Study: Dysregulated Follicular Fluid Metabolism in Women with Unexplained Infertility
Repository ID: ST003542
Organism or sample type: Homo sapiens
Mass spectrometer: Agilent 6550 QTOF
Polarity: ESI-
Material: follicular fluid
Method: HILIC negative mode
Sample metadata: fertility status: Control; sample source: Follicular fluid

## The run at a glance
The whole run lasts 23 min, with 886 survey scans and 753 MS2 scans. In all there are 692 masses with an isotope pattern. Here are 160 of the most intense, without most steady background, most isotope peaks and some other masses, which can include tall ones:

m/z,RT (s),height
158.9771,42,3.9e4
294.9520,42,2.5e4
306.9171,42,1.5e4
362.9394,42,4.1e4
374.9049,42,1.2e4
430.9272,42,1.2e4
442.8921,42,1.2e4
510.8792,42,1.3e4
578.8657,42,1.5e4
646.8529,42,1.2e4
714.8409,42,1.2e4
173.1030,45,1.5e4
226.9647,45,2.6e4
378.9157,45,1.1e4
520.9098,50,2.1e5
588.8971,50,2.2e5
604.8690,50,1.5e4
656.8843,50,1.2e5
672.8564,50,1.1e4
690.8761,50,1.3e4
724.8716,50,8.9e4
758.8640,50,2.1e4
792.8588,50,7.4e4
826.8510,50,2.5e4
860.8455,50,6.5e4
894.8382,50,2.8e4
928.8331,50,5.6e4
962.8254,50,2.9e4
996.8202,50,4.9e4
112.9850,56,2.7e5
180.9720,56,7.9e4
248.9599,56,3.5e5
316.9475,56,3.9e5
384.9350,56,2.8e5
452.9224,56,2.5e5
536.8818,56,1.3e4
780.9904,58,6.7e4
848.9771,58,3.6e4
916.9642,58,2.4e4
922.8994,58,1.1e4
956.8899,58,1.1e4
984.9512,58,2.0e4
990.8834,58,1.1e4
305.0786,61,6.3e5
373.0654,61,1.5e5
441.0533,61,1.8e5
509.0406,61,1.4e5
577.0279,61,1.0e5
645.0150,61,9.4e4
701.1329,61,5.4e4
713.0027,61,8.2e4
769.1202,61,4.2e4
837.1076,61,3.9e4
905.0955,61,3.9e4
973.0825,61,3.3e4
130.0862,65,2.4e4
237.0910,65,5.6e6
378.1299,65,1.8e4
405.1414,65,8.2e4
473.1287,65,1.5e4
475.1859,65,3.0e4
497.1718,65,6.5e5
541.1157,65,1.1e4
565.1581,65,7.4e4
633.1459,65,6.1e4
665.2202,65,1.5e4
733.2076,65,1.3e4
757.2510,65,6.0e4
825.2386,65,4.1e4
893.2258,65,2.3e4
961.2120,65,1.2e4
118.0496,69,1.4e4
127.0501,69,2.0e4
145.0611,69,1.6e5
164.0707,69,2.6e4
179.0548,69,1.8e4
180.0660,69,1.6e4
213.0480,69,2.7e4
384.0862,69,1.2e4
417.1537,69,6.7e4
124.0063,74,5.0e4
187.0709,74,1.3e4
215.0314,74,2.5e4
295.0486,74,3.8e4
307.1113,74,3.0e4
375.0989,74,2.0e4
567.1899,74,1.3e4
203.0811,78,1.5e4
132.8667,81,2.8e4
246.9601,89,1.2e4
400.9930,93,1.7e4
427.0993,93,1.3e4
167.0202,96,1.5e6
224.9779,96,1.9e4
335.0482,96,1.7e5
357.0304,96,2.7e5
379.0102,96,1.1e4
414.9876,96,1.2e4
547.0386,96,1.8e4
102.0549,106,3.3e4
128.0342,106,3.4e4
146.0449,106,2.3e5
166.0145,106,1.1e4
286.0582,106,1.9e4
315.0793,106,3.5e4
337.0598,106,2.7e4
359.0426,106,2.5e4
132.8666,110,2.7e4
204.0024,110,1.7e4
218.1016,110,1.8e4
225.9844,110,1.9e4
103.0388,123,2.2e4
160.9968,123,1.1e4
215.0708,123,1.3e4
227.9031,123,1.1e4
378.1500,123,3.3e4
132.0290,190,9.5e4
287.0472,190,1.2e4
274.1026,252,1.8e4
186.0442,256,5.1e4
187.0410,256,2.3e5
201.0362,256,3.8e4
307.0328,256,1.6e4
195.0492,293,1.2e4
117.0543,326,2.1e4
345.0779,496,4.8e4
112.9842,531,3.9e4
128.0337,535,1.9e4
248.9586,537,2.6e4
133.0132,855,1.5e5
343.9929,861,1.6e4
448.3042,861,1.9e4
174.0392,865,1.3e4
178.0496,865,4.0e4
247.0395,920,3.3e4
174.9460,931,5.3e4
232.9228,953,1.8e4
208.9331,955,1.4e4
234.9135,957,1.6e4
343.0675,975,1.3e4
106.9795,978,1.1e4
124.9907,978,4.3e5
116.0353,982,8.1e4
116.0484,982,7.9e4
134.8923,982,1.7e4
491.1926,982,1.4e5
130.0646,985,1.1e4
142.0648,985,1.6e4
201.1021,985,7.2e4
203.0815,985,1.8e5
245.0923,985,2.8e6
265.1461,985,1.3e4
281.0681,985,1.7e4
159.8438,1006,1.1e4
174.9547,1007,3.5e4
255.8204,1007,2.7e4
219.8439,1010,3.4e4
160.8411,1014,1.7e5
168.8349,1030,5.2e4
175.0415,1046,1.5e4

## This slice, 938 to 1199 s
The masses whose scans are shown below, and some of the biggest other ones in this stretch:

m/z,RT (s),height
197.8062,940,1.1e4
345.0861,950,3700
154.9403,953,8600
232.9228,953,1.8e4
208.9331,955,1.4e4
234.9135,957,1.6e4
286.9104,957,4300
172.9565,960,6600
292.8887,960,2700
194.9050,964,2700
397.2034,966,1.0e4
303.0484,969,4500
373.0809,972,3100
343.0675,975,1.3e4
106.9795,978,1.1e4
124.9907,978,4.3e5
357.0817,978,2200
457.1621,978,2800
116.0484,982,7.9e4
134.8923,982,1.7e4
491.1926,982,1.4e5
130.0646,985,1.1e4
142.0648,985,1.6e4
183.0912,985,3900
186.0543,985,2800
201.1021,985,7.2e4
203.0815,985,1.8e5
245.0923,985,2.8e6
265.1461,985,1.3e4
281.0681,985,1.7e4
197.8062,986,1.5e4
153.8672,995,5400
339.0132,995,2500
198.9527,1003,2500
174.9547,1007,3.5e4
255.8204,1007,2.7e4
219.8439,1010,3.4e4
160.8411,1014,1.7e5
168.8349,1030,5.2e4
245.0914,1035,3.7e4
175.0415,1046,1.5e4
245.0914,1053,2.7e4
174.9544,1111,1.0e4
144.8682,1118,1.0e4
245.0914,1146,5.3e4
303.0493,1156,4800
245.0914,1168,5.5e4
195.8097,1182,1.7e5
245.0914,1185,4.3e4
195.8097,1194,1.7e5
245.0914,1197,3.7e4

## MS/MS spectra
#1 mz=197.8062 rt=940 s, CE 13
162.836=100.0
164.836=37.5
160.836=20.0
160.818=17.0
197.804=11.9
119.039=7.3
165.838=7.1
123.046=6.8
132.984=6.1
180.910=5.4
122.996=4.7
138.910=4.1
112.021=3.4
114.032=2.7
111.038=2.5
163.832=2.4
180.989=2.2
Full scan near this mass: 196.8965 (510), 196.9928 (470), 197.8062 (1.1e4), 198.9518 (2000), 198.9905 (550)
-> Reads as inorganic or metal-containing ion. (p = 0.80)

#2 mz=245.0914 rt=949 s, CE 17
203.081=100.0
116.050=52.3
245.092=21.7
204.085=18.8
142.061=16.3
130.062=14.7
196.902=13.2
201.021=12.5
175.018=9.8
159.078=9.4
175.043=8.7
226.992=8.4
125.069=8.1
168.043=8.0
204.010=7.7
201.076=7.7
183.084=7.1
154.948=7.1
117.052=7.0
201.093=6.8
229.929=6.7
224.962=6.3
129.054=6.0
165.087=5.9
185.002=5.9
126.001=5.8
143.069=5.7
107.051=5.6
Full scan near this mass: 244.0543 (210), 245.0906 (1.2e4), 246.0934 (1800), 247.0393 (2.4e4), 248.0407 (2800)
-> Ion formula C13H13N2O3-; adduct and structure open. (p = 0.98)

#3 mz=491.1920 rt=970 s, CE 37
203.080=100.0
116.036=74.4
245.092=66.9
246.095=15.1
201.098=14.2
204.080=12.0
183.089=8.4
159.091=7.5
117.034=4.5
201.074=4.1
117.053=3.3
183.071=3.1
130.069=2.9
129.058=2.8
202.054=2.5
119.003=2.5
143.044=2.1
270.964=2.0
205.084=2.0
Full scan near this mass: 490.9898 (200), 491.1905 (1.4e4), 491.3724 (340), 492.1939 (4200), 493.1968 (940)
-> This mass peaks at the same time as that of scan 2, and the two masses fit one molecule, C13H14N2O3, as [M-H]- there and [2M-H]- here. That would make the ion C26H27N4O6-.

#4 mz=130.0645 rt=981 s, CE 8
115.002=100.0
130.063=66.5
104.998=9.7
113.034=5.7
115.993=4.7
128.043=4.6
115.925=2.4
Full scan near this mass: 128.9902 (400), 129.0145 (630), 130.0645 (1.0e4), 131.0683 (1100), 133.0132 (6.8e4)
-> Not annotated.

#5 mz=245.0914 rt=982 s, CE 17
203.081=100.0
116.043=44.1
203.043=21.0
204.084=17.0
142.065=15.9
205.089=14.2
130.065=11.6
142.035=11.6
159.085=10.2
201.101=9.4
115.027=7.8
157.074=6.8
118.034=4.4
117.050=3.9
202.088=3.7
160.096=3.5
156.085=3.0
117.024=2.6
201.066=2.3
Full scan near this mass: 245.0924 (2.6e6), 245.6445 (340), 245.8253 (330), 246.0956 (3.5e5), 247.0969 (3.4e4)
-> Ion formula C13H13N2O3-; adduct and structure open. (p = 0.97)

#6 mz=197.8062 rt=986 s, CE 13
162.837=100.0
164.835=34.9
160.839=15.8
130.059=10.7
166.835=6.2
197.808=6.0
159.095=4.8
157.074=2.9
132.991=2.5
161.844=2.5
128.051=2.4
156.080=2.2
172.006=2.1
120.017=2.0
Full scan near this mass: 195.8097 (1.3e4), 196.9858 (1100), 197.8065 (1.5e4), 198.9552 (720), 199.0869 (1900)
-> Reads as inorganic or metal-containing ion. (p = 0.80)

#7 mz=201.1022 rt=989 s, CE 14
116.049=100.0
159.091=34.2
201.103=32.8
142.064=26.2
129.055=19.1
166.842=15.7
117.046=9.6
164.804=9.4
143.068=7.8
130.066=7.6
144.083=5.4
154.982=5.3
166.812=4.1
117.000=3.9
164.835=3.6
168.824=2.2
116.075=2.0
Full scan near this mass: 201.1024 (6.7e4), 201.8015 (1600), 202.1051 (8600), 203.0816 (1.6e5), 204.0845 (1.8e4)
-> Ion formula C12H13N2O-; adduct and structure open. Possibly formed in the source. (p = 0.98)

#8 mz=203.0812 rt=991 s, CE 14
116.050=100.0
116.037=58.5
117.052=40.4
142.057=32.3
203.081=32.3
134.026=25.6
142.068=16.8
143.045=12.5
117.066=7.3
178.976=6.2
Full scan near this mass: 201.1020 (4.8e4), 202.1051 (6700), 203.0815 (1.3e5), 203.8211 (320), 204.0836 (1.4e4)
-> This mass peaks at the same time as that of scan 2, whose fragments include this mass, so it may be a piece formed before the scan. Without that clue: Likely formula C11H12N2O2 ([M-H]-, ion C11H11N2O2-). (p = 0.98).
Possible structures for C11H12N2O2 [M-H]- (probability):
  Tryptophan, NC(Cc1c[nH]c2ccccc12)C(=O)O, p=45%
  not listed, p=55%

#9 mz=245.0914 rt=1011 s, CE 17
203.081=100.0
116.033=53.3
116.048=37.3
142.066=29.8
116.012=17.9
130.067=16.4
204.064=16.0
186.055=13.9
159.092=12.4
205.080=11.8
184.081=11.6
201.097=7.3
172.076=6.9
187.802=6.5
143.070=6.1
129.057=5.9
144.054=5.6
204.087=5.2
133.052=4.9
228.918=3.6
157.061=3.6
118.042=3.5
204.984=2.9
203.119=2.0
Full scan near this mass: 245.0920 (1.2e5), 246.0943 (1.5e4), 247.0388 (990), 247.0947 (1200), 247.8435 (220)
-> Ion formula C13H13N2O3-; adduct and structure open. (p = 0.99)

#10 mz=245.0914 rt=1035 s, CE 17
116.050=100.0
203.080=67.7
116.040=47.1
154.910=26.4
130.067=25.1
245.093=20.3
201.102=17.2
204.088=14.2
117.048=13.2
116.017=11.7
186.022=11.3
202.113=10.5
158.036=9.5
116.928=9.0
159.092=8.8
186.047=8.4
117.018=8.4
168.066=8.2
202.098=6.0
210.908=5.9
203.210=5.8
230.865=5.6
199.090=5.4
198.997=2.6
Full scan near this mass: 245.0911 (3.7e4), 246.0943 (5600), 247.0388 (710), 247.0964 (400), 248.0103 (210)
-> Ion formula C13H13N2O3-; adduct and structure open. (p = 0.99)

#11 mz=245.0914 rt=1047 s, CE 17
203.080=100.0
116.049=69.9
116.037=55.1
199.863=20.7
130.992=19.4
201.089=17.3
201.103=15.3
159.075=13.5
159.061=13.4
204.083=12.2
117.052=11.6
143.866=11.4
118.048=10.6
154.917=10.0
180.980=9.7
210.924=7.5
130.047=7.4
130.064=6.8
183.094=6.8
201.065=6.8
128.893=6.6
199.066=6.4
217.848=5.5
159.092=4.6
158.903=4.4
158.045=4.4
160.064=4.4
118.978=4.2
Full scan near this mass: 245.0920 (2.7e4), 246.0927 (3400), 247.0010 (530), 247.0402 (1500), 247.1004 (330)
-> Ion formula C13H13N2O3-; adduct and structure open. (p = 0.99) Likely class: Carboxylic acids and derivatives.

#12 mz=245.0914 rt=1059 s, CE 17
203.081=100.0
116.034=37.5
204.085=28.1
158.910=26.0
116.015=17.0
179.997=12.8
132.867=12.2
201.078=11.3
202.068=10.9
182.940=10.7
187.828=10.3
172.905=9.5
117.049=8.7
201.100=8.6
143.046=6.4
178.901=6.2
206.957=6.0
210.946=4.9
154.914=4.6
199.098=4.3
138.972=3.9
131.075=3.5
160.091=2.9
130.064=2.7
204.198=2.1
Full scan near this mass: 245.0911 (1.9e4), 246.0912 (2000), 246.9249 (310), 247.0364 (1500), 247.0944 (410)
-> Ion formula C13H13N2O3-; adduct and structure open. (p = 0.98)

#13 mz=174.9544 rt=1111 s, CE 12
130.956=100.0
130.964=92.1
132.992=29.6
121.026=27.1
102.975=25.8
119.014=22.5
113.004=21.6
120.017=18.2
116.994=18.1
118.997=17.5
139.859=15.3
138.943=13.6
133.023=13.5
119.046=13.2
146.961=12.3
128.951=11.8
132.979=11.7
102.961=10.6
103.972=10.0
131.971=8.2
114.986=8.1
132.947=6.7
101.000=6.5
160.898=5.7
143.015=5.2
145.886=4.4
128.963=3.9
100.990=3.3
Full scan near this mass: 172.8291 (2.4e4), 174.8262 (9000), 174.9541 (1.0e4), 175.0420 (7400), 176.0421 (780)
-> Losses from the precursor: CO2 to 130.964. The spectrum may be mixed.

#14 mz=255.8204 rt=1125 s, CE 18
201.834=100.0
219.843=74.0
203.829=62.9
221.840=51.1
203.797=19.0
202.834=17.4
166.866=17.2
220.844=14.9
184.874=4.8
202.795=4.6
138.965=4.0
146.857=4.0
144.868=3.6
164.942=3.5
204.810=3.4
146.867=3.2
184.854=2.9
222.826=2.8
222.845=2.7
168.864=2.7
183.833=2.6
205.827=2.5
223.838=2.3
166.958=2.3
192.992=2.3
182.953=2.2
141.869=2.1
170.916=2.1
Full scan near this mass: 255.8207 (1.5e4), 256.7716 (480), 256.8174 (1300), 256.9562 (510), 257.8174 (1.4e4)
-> Reads as inorganic or metal-containing ion. (p = 0.80)

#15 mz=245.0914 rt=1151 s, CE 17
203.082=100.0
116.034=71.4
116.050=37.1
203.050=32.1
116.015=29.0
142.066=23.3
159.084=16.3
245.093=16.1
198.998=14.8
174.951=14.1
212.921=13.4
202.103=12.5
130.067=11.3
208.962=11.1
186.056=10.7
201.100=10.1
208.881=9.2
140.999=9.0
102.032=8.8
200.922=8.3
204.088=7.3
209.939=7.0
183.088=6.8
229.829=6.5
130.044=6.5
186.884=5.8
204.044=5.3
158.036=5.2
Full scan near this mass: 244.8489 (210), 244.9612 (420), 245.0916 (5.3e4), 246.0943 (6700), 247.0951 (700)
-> Ion formula C13H13N2O3-; adduct and structure open. (p = 1.00)

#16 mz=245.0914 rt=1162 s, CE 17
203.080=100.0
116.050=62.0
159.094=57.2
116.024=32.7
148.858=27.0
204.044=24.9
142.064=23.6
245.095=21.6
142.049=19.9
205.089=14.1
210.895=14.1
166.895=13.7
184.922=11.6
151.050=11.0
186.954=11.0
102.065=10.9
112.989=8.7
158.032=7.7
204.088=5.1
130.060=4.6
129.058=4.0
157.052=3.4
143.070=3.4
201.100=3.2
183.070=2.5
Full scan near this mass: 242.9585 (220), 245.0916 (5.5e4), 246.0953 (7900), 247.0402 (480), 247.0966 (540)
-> Ion formula C13H13N2O3-; adduct and structure open.

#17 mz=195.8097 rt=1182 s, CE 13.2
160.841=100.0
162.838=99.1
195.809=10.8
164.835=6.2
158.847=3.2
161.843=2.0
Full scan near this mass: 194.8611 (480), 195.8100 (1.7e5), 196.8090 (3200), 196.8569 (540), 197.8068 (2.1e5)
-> Reads as inorganic or metal-containing ion. (p = 0.80)

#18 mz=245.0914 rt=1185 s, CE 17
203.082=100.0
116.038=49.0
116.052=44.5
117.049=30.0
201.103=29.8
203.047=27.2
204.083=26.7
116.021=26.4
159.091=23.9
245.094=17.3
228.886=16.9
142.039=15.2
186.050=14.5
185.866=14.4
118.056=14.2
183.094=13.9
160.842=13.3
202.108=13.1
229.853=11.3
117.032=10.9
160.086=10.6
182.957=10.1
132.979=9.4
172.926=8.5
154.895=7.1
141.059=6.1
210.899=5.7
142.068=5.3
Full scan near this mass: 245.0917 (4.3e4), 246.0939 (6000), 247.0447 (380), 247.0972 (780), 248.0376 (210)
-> Ion formula C13H13N2O3-; adduct and structure open.

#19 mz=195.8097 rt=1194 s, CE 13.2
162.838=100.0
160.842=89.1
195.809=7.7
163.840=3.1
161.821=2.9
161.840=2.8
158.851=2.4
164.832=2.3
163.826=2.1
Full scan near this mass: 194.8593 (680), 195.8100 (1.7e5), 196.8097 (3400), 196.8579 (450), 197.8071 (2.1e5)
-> Reads as inorganic or metal-containing ion. (p = 0.80)

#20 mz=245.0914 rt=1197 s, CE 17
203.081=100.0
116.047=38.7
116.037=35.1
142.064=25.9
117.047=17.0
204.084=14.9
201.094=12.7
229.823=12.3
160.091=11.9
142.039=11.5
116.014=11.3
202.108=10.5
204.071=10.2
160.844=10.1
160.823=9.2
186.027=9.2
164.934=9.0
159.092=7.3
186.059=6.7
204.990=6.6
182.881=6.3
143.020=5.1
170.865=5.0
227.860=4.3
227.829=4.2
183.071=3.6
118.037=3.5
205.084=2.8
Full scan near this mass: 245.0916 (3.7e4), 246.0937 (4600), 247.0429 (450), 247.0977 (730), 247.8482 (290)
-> Ion formula C13H13N2O3-; adduct and structure open. (p = 1.00) Likely class: Carboxylic acids and derivatives.

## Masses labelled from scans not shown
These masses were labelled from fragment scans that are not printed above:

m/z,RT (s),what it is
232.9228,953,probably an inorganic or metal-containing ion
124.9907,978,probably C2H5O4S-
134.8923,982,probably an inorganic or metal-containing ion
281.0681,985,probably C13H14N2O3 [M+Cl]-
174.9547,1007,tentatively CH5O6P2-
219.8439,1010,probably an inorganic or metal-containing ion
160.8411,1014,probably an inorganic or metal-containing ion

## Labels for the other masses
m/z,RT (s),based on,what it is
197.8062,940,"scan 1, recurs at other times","probably an inorganic or metal-containing ion (perhaps background, or a peak's tail)"
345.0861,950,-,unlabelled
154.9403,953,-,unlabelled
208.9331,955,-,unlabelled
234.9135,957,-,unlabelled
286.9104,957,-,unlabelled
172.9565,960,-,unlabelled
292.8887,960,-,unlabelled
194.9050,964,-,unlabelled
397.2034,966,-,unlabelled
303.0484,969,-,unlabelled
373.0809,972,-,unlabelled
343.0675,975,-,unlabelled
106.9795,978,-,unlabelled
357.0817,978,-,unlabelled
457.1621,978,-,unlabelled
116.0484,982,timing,probably an in-source fragment of the molecule that gives 203.0815 (C11H12N2O2)
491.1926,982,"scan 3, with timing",probably [2M-H]- of the molecule that gives 281.0681 (C13H14N2O3)
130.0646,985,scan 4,unlabelled
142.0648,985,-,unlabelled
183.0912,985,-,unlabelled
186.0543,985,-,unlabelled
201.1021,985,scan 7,probably C12H13N2O-
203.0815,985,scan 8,probably C11H12N2O2 [M-H]-
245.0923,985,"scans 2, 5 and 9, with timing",probably [M-H]- of the molecule that gives 281.0681 (C13H14N2O3)
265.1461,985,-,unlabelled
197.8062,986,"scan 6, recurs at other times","probably an inorganic or metal-containing ion (perhaps background, or a peak's tail)"
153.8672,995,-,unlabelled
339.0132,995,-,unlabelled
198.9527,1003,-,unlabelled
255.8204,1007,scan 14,probably an inorganic or metal-containing ion
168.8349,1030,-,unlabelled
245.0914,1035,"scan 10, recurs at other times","C13H13N2O3- (perhaps background, or a peak's tail)"
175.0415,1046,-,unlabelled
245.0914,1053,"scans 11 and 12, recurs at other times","C13H13N2O3- (perhaps background, or a peak's tail)"
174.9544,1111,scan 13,unlabelled
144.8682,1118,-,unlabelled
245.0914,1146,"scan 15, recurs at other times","C13H13N2O3- (perhaps background, or a peak's tail)"
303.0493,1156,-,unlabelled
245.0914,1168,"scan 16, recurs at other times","probably C13H13N2O3- (perhaps background, or a peak's tail)"
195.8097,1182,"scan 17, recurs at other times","probably an inorganic or metal-containing ion (perhaps background, or a peak's tail)"
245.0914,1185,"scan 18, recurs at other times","probably C13H13N2O3- (perhaps background, or a peak's tail)"
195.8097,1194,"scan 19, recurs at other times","probably an inorganic or metal-containing ion (perhaps background, or a peak's tail)"
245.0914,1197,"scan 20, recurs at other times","C13H13N2O3- (perhaps background, or a peak's tail)"

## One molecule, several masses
- At 985 s, 2 masses probably come from one molecule, C11H12N2O2: 203.0815 [M-H]- and 116.0484 fragment.
- At 985 s, 3 masses probably come from one molecule, C13H14N2O3: 281.0681 [M+Cl]-, 245.0923 [M-H]- and 491.1926 [2M-H]-.